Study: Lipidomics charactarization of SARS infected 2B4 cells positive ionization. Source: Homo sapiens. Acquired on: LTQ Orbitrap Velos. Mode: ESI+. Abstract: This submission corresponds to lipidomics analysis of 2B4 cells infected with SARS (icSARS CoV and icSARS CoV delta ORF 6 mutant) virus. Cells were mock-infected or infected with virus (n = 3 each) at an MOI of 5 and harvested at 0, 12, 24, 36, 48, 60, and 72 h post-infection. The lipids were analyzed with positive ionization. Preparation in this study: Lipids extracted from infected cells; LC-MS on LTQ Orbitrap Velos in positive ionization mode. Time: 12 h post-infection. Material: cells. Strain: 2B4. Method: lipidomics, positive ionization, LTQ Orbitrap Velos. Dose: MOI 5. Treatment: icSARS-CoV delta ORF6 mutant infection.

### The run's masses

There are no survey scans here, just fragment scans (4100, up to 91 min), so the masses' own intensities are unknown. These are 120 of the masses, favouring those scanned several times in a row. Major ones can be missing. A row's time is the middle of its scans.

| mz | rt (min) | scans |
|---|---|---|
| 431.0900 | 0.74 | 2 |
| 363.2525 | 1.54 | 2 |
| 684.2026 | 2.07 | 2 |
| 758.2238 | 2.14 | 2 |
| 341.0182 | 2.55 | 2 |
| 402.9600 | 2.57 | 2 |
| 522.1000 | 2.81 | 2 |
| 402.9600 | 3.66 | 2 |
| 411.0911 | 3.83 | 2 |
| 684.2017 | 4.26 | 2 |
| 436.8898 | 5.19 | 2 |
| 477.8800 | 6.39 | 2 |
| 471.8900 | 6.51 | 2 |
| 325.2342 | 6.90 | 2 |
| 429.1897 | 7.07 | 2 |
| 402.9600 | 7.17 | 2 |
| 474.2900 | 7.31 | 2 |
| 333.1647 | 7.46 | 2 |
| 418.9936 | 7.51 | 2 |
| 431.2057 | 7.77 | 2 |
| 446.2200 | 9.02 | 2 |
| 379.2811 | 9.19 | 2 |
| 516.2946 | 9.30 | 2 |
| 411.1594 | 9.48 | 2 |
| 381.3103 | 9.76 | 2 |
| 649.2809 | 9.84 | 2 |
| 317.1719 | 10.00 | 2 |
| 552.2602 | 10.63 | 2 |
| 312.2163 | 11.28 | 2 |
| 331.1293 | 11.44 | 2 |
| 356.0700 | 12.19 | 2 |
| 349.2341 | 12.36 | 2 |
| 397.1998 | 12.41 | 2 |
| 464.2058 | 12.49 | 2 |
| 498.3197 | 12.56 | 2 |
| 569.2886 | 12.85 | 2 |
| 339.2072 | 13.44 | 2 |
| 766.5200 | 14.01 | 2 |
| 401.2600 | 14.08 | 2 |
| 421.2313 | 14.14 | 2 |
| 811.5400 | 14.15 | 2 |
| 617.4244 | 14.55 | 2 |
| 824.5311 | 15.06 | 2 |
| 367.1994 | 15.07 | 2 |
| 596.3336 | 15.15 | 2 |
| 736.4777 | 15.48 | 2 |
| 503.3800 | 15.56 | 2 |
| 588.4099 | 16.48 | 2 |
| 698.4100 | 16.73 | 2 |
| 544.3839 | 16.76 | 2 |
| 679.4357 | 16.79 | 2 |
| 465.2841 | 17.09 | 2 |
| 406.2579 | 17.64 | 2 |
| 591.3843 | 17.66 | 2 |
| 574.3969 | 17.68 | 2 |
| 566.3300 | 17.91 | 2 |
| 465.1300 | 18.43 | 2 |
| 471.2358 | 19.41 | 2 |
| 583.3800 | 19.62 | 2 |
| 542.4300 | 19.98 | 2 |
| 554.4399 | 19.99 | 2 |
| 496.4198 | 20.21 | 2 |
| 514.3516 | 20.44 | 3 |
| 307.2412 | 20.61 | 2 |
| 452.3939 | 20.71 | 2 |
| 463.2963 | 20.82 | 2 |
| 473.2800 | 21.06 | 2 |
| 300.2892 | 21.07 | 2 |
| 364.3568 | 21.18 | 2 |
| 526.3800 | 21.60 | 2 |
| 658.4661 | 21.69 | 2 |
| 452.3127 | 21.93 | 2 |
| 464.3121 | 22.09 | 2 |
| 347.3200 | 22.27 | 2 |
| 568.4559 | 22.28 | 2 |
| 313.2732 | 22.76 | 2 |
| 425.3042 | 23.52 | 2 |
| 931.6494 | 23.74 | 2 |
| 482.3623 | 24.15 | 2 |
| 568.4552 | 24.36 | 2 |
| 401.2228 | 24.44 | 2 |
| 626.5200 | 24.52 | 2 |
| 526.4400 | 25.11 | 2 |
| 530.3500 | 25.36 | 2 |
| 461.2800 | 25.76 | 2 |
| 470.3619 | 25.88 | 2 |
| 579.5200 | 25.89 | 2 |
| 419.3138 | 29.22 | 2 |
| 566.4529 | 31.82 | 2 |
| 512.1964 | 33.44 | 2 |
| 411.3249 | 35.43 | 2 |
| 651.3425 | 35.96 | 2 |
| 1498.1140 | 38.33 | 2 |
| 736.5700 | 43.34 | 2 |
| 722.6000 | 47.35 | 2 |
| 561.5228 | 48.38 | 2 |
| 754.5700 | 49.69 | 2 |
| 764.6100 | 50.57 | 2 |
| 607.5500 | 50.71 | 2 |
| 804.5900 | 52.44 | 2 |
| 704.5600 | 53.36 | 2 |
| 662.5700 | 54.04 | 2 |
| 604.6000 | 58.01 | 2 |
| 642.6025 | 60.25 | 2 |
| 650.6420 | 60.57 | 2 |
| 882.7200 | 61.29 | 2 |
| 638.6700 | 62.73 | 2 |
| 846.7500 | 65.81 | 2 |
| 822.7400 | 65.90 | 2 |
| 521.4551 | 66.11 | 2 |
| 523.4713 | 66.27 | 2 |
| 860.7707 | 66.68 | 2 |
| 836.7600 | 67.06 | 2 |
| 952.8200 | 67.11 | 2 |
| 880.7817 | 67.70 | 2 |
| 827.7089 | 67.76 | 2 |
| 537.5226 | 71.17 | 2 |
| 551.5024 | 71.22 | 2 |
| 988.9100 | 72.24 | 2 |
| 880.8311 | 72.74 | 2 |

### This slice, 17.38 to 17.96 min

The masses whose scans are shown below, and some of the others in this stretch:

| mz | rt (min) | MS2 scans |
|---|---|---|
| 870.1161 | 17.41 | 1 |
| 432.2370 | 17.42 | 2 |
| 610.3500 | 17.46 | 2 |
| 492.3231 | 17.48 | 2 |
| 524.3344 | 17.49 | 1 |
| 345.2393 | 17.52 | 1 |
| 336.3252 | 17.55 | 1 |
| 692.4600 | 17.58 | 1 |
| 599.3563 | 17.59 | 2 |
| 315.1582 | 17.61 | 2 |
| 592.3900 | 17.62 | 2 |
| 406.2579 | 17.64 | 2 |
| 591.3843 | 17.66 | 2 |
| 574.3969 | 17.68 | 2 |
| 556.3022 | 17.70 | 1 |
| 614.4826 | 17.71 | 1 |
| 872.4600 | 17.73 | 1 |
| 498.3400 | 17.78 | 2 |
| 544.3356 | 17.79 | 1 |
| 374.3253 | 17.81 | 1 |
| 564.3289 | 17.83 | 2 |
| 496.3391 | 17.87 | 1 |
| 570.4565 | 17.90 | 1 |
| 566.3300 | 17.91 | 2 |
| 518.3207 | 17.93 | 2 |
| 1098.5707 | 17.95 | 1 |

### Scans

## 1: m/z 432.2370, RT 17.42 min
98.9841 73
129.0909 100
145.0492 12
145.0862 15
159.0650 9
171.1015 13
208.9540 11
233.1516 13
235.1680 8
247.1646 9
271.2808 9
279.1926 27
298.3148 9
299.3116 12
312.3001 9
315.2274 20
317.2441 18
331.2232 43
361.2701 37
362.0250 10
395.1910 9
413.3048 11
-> By mass alone: 171.1015 C9H15O3+, 145.0862 C7H13O3+, 129.0909 C7H13O2+.

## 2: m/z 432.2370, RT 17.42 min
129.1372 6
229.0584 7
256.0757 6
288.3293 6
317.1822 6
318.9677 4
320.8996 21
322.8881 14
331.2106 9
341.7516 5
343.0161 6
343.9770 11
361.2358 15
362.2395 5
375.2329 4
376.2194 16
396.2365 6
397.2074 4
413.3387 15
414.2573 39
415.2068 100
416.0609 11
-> Ion formula probably C24H34NO6+.

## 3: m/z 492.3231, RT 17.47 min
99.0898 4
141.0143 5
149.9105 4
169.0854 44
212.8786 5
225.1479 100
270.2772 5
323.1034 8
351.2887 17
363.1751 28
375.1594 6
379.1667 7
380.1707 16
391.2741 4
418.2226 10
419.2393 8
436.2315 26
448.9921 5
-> Ion formula probably C28H47NO4P+. A better scan would help confirm this.

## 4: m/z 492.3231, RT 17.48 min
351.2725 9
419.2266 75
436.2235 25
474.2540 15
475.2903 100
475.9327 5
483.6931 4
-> Ion formula probably C28H47NO4P+. A better scan would help confirm this. Much of the strong signal is not assigned to this ion.

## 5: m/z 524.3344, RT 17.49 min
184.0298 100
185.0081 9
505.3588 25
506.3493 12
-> Formula candidates: C25H51NO8P+, score 0.23.

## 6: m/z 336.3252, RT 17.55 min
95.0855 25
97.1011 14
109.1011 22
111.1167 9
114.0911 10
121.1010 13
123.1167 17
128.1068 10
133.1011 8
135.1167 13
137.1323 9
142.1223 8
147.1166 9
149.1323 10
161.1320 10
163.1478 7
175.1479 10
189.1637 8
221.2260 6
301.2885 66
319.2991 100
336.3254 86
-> Composition C22H42NO+; not identified further. Confidence 0.99.
Assigned peaks:
336.3254 C22H42NO+ precursor
319.2991 C22H39O+ (NH3 lost)
301.2885 C22H37+ (H2O + NH3 lost)
221.2260 C16H29+ (C6H13NO lost)
175.1479 C13H19+
163.1478 C12H19+ (C10H23NO lost)
161.1320 C12H17+
149.1323 C11H17+ (C11H25NO lost)
147.1166 C11H15+
142.1223 C8H16NO+ (C14H26 lost)
137.1323 C10H17+ (C12H25NO lost)
135.1167 C10H15+
133.1011 C10H13+
128.1068 C7H14NO+
123.1167 C9H15+
121.1010 C9H13+
114.0911 C6H12NO+
111.1167 C8H15+
109.1011 C8H13+
97.1011 C7H13+
95.0855 C7H11+

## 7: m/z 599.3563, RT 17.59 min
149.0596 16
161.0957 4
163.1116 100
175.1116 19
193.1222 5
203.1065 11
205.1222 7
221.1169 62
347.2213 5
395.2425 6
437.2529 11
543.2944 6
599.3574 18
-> Formula candidates: C35H51O8+, score 0.75. The first would be C35H50O8 as [M+H]+. Assuming C35H51O8+: fragment formulas: 543.2944 C31H43O8+, 437.2529 C24H37O7+, 395.2425 C22H35O6+, 347.2213 C21H31O4+, 221.1169 C13H17O3+, 205.1222 C13H17O2+, 203.1065 C13H15O2+, 193.1222 C12H17O2+, 175.1116 C12H15O+, 163.1116 C11H15O+, 161.0957 C11H13O+, 149.0596 C9H9O2+.

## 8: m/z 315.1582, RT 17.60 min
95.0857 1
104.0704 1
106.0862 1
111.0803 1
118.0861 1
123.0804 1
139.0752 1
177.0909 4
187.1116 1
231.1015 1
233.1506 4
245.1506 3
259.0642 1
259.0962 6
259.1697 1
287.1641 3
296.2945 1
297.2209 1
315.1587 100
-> Ion formula probably C19H23O4+. A better scan would help confirm this. Confidence 0.83.
Assigned peaks:
315.1587 C19H23O4+ precursor
287.1641 C18H23O3+ (CO lost)
259.1697 C17H23O2+ (C2O2 lost)
259.0962 C15H15O4+ (C4H8 lost)
231.1015 C14H15O3+ (C5H8O lost)
187.1116 C13H15O+ (C6H8O3 lost)
177.0909 C11H13O2+ (C8H10O2 lost)
139.0752 C8H11O2+ (C11H12O2 lost)
123.0804 C8H11O+ (C11H12O3 lost)
111.0803 C7H11O+
95.0857 C7H11+

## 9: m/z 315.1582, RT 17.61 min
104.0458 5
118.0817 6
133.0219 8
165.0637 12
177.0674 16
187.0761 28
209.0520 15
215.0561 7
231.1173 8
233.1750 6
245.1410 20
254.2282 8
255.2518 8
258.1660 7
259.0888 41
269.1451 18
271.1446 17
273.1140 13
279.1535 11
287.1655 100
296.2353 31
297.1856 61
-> Ion formula probably C19H23O4+.

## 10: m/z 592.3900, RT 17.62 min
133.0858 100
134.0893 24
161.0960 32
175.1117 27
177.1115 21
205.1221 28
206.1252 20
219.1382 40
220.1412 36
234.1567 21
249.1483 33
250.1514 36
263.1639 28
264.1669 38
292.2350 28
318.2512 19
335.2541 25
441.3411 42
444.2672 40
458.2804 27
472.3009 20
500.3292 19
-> By mass alone: 133.0858 C6H13O3+.

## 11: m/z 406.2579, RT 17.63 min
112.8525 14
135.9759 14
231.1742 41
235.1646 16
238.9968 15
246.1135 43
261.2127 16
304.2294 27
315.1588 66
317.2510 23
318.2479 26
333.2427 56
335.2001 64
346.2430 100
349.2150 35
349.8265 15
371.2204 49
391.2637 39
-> Ion formula probably C23H36NO5+.

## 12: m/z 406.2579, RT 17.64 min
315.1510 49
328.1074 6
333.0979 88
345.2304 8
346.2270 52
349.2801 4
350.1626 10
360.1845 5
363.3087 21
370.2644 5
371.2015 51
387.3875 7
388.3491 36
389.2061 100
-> Ion formula probably C23H36NO5+. A better scan would help confirm this. Much of the strong signal is not assigned to this ion.

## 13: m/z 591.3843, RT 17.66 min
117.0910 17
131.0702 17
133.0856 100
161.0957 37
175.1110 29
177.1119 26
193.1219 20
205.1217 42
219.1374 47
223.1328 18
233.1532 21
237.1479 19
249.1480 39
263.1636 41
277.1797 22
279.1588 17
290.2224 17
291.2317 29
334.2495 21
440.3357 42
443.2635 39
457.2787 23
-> By mass alone: 131.0702 C6H11O3+, 117.0910 C6H13O2+. Formula candidates: C29H55N2O10+, score 0.29.

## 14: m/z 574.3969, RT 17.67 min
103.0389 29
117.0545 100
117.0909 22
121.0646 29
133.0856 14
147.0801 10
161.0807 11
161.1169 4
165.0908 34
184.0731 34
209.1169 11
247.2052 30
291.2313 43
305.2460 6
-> By mass alone: 121.0646 C8H9O+, 117.0909 C6H13O2+, 117.0545 C5H9O3+, 103.0389 C4H7O3+.

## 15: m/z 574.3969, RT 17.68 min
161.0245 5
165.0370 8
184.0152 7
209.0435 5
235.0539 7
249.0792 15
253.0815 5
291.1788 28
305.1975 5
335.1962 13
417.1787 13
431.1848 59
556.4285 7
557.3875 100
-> Composition C30H56NO9+; not identified further. A better scan would help confirm this.

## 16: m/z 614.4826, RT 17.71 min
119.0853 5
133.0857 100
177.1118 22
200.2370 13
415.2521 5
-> Likely formula C31H64O10 ([M+NH4]+, ion C31H68NO10+). Confidence 0.85. Class: Organooxygen compounds.
Assigned peaks:
415.2521 C18H39O10+ (C13H29N lost)
200.2370 C13H30N+
177.1118 C8H17O4+
133.0857 C6H13O3+
119.0853 C9H11+
Ranked candidates for C31H64O10 [M+NH4]+:
CCCCCCCCCCCCCOCCOCCOCCOCCOCCOCCOCCOCCOCCO: 41%
CC(C)CCCCCCCCCCOCCOCCOCCOCCOCCOCCOCCOCCOCCO: 10%
CCCCCCCCCCC(C)COCCOCCOCCOCCOCCOCCOCCOCCOCCO: 4%
other: 45%

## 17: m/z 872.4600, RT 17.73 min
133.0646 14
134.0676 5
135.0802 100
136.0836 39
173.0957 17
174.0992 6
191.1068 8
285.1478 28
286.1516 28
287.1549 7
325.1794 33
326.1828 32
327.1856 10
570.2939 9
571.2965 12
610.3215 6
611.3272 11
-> Ion formula probably C54H64NO9+. The selected precursor is its M+2 isotope peak. Confidence 0.65.

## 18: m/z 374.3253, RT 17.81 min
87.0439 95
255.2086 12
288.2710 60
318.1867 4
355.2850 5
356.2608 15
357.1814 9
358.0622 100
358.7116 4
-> Ion formula probably C21H44NO4+. A better scan would help confirm this.

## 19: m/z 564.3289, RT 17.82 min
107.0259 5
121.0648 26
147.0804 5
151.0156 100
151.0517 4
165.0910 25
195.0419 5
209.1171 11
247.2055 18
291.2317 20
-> Formula candidates: C27H51NO9P+, score 0.73. The first would be C27H50NO9P as [M+H]+. Assuming C27H51NO9P+: fragment formulas: 291.2317 C19H31O2+, 247.2055 C17H27O+, 209.1171 C12H17O3+, 195.0419 C6H12O5P+, 165.0910 C10H13O2+, 151.0517 C5H12O3P+, 151.0156 C4H8O4P+, 147.0804 C10H11O+, 121.0648 C8H9O+.

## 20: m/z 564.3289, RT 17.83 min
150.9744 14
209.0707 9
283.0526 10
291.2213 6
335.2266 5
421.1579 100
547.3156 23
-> Ion formula probably C25H52NNaO9P+. This ion alone may not settle the call. Confidence 0.50.
Assigned peaks:
421.1579 C16H31NaO9P+ (C9H21N lost)

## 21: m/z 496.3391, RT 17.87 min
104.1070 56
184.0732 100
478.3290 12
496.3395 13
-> [M+H]+ of LPC 16:0, C24H50NO7P (rule-based lipid annotation).
Assigned peaks:
496.3395 C24H51NO7P+ precursor
478.3290 C24H49NO6P+ (H2O lost)
184.0732 C5H15NO4P+
104.1070 C5H14NO+

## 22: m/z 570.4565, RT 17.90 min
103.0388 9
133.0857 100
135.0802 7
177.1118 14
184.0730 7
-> Likely formula C29H60O9 ([M+NH4]+, ion C29H64NO9+). Confidence 0.86. Class: Organooxygen compounds.
Assigned peaks:
177.1118 C8H17O4+
135.0802 C9H11O+
133.0857 C6H13O3+
103.0388 C4H7O3+
Ranked candidates for C29H60O9 [M+NH4]+:
CCCCCCCCCCCC(C)OCCOCCOCCOCCOCCOCCOCCOCCO: 27%
CCCCCCCCCCCCCOCCOCCOCCOCCOCCOCCOCCOCCO: 18%
other: 55%

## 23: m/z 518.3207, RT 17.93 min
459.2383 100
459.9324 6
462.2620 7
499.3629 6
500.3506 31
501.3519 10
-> Appears at about the same time as scan 21, and the two masses fit one molecule, C24H50NO7P, as [M+H]+ there and [M+Na]+ here. The ion is then C24H50NNaO7P+.

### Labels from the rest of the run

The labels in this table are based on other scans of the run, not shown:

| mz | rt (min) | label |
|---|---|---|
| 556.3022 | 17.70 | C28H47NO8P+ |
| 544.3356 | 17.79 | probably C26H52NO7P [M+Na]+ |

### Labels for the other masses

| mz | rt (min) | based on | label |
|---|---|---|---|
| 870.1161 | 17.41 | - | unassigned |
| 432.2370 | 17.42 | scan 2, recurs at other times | tentatively C24H34NO6+ (perhaps background, or a peak's tail) |
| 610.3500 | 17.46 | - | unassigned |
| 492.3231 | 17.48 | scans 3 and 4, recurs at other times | tentatively C28H47NO4P+ (perhaps background, or a peak's tail) |
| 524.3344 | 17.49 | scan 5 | unassigned |
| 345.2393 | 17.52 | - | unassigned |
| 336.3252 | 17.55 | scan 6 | C22H42NO+ |
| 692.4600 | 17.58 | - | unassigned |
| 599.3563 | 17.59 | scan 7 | unassigned |
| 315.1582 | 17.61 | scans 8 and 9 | tentatively C19H23O4+ |
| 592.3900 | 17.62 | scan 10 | unassigned |
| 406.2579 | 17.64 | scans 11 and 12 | tentatively C23H36NO5+ |
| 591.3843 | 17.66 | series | likely a PEG-type polymer or detergent, one of a series 44.026 Da apart in neutral mass |
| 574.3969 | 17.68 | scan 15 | probably C30H56NO9+ |
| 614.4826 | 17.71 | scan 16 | probably C31H64O10 [M+NH4]+ |
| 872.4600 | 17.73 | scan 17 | perhaps an isotope peak of C54H64NO9+ |
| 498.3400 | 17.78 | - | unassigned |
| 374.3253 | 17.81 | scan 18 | tentatively C21H44NO4+ |
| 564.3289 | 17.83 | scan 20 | tentatively C25H52NNaO9P+, in a PEG-type series, so probably a contaminant |
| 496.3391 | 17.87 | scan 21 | LPC 16:0, C24H50NO7P [M+H]+ |
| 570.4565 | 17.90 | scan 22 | probably C29H60O9 [M+NH4]+ |
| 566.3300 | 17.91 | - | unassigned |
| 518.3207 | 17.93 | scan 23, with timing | probably [M+Na]+ of the molecule that gives 496.3391 (LPC 16:0) |
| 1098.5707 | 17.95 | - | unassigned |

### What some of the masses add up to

- At 17.87 min, 2 masses probably come from one molecule, LPC 16:0 (C24H50NO7P): 496.3391 [M+H]+ and 518.3207 [M+Na]+.